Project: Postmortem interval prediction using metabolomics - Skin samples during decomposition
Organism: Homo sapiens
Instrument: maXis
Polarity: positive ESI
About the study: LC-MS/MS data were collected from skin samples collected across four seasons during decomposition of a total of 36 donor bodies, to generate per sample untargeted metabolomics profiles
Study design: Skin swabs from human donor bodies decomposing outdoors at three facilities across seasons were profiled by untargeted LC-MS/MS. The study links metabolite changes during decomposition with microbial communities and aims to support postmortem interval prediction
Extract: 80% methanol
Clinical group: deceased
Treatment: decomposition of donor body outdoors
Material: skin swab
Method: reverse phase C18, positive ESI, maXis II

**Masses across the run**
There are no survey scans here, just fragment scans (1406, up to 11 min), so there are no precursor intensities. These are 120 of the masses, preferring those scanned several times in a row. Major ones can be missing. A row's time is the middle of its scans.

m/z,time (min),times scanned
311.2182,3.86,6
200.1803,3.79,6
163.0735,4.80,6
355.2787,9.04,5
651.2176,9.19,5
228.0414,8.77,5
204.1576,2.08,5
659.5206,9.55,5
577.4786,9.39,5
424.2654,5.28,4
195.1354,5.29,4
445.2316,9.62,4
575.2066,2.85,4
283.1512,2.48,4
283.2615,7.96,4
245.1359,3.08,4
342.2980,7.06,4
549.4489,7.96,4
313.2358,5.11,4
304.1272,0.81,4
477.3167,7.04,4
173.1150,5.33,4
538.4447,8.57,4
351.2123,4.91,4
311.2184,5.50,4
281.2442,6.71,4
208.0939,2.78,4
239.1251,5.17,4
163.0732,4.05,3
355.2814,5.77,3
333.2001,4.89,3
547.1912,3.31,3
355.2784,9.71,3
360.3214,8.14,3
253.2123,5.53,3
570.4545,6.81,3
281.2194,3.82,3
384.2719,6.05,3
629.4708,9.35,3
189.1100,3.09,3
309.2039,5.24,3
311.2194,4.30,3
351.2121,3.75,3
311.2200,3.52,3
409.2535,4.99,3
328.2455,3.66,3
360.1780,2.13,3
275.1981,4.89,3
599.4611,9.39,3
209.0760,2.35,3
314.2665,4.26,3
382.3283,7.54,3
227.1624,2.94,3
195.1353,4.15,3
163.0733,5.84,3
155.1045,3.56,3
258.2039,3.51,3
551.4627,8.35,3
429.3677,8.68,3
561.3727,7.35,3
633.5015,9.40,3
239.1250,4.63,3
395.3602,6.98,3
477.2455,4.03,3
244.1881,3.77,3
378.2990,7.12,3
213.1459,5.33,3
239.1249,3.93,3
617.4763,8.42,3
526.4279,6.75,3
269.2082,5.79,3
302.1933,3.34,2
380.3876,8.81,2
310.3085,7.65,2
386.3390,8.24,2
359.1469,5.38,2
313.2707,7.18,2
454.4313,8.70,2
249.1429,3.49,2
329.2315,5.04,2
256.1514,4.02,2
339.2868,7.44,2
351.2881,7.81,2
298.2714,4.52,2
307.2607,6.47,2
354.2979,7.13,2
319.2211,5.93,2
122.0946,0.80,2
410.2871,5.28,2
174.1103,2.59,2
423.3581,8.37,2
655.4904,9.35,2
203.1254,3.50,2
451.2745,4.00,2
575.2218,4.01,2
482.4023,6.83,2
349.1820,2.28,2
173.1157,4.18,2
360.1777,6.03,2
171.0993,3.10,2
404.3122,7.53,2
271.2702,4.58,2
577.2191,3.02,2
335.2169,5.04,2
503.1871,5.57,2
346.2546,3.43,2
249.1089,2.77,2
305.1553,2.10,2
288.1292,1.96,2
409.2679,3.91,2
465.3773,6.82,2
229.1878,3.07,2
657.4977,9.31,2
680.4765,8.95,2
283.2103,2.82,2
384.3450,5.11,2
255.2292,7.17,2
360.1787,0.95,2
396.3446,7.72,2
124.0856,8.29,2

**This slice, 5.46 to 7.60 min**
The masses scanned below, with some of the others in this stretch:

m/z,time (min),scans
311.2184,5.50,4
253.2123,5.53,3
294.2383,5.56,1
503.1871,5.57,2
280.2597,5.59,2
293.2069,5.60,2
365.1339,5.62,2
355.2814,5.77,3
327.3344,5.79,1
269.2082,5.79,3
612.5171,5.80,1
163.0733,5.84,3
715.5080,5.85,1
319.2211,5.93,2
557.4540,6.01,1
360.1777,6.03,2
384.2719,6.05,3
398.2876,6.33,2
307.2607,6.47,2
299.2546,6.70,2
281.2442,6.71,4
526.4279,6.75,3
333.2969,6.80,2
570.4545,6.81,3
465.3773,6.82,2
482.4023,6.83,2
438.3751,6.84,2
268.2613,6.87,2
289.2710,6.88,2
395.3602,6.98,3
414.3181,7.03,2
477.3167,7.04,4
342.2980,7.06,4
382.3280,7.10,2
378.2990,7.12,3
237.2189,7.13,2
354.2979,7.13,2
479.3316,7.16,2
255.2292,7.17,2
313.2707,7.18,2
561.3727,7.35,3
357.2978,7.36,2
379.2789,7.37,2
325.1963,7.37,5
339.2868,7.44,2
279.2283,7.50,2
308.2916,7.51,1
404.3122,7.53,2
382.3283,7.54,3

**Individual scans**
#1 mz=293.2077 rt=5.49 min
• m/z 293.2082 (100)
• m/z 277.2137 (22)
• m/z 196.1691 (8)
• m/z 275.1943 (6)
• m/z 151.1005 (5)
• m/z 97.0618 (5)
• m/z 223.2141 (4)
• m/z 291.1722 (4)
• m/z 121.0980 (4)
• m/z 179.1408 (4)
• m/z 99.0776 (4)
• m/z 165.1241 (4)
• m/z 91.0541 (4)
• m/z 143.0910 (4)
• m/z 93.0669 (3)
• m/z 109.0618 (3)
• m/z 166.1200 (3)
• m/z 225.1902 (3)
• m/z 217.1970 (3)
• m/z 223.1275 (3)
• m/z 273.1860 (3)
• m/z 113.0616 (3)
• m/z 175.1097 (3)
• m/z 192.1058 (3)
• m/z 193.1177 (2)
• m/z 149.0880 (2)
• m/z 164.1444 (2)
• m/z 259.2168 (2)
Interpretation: Best ion formula, uncertain: C18H29O3+. This scan alone may not settle the call.

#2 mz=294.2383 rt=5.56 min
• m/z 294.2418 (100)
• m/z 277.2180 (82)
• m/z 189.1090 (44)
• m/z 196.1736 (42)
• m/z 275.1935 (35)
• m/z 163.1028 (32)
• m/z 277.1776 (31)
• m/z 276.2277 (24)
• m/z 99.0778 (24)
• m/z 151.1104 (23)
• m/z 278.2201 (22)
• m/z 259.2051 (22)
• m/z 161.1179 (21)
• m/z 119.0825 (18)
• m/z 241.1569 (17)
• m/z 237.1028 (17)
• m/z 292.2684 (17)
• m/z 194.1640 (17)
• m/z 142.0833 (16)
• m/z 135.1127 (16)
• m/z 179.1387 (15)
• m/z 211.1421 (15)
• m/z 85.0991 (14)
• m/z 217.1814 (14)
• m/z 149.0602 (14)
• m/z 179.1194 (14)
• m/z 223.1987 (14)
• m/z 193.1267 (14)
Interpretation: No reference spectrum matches. Formula: undetermined. Neutral losses: H2O to 276.2277.

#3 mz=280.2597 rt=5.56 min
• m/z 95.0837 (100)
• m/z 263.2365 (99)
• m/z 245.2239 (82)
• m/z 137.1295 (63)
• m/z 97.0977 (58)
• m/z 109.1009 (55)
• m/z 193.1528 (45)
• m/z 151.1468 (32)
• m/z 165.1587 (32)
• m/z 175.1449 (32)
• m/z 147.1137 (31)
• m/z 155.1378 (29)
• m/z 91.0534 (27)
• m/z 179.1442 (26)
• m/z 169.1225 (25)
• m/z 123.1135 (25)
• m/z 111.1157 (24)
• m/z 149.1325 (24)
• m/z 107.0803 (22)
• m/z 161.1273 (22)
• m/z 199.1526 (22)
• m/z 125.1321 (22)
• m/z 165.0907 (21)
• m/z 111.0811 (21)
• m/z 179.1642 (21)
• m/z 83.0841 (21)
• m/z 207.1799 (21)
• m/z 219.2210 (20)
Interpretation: Best ion formula, uncertain: C18H34NO+. This scan alone may not settle the call. Much of the strong signal is not assigned to this ion.

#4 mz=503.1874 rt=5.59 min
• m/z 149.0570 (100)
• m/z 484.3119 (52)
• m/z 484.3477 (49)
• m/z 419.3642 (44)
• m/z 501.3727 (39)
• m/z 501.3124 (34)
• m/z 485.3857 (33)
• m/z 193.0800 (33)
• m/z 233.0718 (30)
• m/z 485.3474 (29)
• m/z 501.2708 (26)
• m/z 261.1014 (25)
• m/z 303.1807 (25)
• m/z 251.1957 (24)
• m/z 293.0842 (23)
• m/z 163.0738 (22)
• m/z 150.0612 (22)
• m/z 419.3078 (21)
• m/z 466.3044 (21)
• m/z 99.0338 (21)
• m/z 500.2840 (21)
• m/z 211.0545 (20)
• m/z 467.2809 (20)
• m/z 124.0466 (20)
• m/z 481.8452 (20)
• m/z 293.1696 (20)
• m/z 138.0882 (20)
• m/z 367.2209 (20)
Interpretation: Best ion formula, uncertain: C26H31O10+. This scan alone may not settle the call. Much of the strong signal is not assigned to this ion.

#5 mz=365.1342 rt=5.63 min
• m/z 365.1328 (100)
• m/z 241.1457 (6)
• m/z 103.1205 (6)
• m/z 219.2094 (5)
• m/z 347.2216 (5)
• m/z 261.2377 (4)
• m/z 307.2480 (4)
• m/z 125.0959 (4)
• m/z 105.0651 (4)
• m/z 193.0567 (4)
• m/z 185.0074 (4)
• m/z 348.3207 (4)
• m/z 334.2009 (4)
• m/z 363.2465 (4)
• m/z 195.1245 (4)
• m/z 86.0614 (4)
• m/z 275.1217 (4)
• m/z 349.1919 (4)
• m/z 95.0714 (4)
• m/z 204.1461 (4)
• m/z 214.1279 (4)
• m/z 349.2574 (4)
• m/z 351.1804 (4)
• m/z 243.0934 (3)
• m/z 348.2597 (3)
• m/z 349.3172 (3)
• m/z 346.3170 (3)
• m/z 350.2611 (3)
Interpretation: The ion is C20H22NaO5+. This ion alone may not settle the call.

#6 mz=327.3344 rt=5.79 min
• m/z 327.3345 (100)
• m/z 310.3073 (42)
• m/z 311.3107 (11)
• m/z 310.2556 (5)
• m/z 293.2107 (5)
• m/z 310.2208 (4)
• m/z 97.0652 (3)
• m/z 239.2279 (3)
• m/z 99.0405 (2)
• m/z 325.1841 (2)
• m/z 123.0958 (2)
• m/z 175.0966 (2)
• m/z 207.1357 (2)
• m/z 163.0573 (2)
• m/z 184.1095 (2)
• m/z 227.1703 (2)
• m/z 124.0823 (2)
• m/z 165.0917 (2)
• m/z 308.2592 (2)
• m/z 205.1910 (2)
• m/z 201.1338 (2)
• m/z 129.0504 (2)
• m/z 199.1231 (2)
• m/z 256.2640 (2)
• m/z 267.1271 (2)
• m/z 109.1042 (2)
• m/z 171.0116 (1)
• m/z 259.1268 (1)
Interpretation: Ion C20H43N2O+, likely [M+H]+ of C20H42N2O; structure open. (p = 0.83).
Candidates for C20H42N2O [M+H]+, with the chance of each:
  N-(2-aminoethyl)octadecanamide, CCCCCCCCCCCCCCCCCC(=O)NCCN 20%
  palmitoylputrescine, CCCCCCCCCCCCCCCC(=O)NCCCCN 4%
  other 76%
Annotated peaks:
  m/z 97.0652 C6H9O+
  m/z 310.3073 C20H40NO+
  m/z 327.3345 C20H43N2O+ (precursor)

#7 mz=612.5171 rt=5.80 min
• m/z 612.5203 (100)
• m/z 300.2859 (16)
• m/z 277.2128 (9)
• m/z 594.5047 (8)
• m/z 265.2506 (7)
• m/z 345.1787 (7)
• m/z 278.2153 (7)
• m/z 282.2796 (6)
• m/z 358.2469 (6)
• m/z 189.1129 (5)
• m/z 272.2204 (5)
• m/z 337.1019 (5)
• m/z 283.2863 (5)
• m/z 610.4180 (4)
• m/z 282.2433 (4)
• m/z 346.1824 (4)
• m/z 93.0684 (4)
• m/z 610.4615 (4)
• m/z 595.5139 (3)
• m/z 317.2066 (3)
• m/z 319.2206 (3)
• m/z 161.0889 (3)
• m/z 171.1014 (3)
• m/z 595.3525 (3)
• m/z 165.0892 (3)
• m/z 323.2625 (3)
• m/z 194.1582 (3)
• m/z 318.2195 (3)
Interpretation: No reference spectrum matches. Formula: undetermined. Neutral losses: H2O to 594.5047.

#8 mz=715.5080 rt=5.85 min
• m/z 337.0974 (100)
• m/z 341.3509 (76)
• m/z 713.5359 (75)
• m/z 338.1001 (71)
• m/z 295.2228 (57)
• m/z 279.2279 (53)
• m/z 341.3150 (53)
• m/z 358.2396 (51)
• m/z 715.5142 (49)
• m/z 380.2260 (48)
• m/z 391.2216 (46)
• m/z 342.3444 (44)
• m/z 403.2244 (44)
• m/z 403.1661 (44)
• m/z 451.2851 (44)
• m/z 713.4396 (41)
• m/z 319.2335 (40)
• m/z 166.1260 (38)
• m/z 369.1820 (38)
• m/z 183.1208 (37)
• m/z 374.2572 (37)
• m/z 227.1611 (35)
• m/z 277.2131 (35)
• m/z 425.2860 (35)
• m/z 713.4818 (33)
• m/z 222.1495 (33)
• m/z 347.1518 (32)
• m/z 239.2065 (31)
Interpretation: Best ion formula, uncertain: C38H71N2O10+. This ion alone may not settle the call. (p = 0.59).
Annotated peaks:
  m/z 222.1495 C13H20NO2+
  m/z 277.2131 C13H29N2O4+
  m/z 279.2279 C13H31N2O4+
  m/z 295.2228 C13H31N2O5+
  m/z 341.3150 C20H41N2O2+
  m/z 341.3509 C21H45N2O+
  m/z 358.2396 C22H32NO3+
  m/z 391.2216 C21H31N2O5+
  m/z 403.2244 C15H35N2O10+
  m/z 715.5142 C38H71N2O10+ (precursor)

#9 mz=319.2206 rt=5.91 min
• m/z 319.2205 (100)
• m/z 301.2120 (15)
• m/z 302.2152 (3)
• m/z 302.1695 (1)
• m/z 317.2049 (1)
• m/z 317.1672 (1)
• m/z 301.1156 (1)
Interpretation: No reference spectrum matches. Tentative formulas, best first: C15H31N2O5+ 0.70. Top candidate: [M+H]+ of C15H30N2O5. Neutral losses: H2O to 301.2120.

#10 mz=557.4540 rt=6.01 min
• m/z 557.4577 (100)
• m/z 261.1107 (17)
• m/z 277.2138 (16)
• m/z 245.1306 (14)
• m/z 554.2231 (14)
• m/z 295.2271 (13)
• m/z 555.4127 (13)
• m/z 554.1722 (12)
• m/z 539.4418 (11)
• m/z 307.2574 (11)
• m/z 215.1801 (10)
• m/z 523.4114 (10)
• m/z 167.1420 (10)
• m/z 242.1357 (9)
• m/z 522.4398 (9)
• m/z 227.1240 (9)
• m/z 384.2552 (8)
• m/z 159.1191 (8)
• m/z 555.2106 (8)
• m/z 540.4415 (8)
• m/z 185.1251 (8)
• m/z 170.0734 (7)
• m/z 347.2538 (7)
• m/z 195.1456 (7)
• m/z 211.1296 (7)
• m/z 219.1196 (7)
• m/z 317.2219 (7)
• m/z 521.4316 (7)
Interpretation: Best ion formula, uncertain: C36H61O4+. This scan alone may not settle the call.

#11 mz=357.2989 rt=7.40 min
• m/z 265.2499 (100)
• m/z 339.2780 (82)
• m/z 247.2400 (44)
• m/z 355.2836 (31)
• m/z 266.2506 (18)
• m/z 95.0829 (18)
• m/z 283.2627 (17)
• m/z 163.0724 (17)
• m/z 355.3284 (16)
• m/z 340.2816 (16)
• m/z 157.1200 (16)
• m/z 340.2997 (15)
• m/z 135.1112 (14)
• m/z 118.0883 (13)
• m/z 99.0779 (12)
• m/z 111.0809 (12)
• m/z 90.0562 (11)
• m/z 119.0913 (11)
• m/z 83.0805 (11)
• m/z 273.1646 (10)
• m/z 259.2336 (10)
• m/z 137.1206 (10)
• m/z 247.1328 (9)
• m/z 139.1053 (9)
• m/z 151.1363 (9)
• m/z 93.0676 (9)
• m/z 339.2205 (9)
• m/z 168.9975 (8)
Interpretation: Best ion formula, uncertain: C21H41O4+.

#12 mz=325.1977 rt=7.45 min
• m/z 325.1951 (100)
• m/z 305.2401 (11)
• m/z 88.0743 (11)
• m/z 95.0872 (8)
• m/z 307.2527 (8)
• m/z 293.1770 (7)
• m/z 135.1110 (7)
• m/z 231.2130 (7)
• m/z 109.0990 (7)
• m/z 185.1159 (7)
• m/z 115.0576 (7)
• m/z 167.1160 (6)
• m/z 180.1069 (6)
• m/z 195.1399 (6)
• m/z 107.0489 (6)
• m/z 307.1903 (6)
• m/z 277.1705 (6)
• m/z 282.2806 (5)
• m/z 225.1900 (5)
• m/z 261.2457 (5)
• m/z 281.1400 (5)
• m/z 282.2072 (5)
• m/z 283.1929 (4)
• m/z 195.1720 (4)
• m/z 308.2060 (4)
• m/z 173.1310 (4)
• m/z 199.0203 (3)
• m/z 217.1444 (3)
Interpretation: Best ion formula, uncertain: C16H30NaO5+. This ion alone may not settle the call.

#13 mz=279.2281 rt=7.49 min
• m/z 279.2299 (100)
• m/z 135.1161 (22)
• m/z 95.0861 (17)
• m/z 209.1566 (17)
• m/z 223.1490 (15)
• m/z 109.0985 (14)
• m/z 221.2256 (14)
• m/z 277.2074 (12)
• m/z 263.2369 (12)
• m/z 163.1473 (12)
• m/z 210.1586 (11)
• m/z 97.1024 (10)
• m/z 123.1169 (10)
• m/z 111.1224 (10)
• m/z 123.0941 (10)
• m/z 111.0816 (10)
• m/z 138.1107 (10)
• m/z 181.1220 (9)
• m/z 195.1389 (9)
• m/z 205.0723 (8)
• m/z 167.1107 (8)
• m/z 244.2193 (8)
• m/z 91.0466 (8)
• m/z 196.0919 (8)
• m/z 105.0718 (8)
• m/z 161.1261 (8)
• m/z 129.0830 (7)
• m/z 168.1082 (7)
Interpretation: The ion is C18H31O2+. This scan alone may not settle the call.

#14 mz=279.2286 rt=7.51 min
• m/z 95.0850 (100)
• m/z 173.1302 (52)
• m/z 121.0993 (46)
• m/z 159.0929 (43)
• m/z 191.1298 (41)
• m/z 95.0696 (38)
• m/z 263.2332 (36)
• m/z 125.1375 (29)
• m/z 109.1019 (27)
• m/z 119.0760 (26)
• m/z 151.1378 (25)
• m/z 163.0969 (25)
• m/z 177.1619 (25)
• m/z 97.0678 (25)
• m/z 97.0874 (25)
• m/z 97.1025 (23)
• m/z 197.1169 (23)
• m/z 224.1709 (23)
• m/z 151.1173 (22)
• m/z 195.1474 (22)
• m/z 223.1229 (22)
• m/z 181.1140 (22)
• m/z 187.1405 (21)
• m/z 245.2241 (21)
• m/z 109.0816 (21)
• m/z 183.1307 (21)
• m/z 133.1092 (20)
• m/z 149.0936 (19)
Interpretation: Best ion formula, uncertain: C18H31O2+. This scan alone may not settle the call.

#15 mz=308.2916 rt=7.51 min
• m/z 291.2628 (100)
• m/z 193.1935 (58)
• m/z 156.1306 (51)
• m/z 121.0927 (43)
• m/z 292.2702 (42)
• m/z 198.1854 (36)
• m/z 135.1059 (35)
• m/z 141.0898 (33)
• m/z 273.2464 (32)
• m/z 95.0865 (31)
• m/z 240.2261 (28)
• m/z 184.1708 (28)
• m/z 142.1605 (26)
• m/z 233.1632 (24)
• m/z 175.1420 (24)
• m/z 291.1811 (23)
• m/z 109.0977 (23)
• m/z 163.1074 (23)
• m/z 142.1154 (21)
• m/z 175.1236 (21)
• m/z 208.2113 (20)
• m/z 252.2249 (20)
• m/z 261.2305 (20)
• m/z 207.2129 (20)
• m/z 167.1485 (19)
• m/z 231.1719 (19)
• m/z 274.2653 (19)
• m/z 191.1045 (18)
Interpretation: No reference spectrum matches. Formula: undetermined. By mass alone: 142.1605 C9H20N+, 95.0865 C7H11+.

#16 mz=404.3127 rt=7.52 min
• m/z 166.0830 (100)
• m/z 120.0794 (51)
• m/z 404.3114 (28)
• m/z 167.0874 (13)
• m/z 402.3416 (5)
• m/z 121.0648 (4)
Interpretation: The ion is C25H42NO3+. This scan alone may not settle the call. Much of the strong signal is not assigned to this ion.

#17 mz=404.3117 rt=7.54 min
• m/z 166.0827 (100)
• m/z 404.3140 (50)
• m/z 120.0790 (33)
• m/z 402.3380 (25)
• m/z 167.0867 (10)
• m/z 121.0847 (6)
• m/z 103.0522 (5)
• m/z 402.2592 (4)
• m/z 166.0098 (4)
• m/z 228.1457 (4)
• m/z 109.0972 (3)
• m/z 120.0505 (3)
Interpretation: The ion is C25H42NO3+. This scan alone may not settle the call. Much of the strong signal is not assigned to this ion.

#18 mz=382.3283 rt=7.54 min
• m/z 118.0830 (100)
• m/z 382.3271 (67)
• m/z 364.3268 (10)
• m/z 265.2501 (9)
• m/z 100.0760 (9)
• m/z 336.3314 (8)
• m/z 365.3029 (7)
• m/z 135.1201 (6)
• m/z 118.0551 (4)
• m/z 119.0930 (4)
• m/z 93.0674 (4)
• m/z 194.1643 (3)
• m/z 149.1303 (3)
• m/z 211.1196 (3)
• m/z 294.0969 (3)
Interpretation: The ion is C23H44NO3+. This scan alone may not settle the call. Much of the strong signal is not assigned to this ion.

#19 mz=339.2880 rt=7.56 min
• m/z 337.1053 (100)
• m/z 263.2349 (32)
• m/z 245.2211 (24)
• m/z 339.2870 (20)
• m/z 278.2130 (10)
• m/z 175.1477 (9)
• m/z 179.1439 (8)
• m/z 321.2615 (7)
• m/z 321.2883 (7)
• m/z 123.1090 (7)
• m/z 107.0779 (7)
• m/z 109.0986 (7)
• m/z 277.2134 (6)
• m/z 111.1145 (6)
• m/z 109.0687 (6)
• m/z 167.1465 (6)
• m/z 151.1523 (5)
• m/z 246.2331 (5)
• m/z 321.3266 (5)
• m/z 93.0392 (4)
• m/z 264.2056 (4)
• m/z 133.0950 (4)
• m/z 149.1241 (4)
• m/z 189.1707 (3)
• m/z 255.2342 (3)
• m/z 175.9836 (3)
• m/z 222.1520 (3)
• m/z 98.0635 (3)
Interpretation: The ion is C21H39O3+. This scan alone may not settle the call. Much of the strong signal is not assigned to this ion.

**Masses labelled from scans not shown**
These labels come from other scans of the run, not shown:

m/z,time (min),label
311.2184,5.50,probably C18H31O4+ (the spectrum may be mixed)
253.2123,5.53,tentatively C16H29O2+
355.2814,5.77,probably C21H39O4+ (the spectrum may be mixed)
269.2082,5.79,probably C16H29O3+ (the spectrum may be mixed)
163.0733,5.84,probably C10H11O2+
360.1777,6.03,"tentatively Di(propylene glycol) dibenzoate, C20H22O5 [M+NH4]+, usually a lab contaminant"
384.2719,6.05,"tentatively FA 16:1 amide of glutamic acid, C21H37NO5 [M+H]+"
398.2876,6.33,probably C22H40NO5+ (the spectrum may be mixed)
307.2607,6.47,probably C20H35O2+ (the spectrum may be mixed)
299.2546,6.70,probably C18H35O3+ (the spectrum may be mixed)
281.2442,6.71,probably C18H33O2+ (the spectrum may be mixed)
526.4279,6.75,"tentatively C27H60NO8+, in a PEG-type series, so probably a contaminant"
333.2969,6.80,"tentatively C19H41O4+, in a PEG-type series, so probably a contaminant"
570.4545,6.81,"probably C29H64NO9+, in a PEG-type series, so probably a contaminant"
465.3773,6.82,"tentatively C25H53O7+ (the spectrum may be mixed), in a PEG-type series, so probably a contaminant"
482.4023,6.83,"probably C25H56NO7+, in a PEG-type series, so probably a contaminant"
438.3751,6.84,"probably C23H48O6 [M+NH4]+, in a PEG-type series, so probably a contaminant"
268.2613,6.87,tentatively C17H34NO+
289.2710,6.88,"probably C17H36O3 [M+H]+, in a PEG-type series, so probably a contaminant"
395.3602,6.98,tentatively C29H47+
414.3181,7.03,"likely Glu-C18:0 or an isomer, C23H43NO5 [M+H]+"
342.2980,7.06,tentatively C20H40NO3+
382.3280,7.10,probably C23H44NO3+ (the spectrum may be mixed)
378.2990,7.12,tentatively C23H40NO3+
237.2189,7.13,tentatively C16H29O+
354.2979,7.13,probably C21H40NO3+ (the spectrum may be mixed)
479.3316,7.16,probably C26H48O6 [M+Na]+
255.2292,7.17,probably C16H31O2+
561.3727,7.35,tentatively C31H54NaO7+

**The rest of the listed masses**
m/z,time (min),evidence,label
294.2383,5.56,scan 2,no label
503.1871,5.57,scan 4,tentatively C26H31O10+ (the spectrum may be mixed)
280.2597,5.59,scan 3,tentatively C18H34NO+ (the spectrum may be mixed)
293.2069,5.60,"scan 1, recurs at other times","tentatively C18H29O3+ (perhaps background, or a peak's tail)"
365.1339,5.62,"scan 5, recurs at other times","probably C20H22NaO5+ (perhaps background, or a peak's tail)"
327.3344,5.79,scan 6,probably C20H42N2O [M+H]+
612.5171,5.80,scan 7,no label
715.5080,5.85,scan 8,tentatively C38H71N2O10+
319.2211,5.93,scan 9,no label
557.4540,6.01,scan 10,tentatively C36H61O4+
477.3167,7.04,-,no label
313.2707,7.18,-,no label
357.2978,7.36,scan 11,tentatively C21H41O4+
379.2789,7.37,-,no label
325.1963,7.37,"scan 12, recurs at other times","tentatively C16H30NaO5+ (perhaps background, or a peak's tail)"
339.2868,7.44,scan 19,probably C21H39O3+ (the spectrum may be mixed)
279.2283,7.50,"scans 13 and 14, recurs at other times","probably C18H31O2+ (perhaps background, or a peak's tail)"
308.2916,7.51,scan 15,no label
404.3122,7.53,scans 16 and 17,probably C25H42NO3+ (the spectrum may be mixed)
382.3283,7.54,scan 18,probably C23H44NO3+ (the spectrum may be mixed)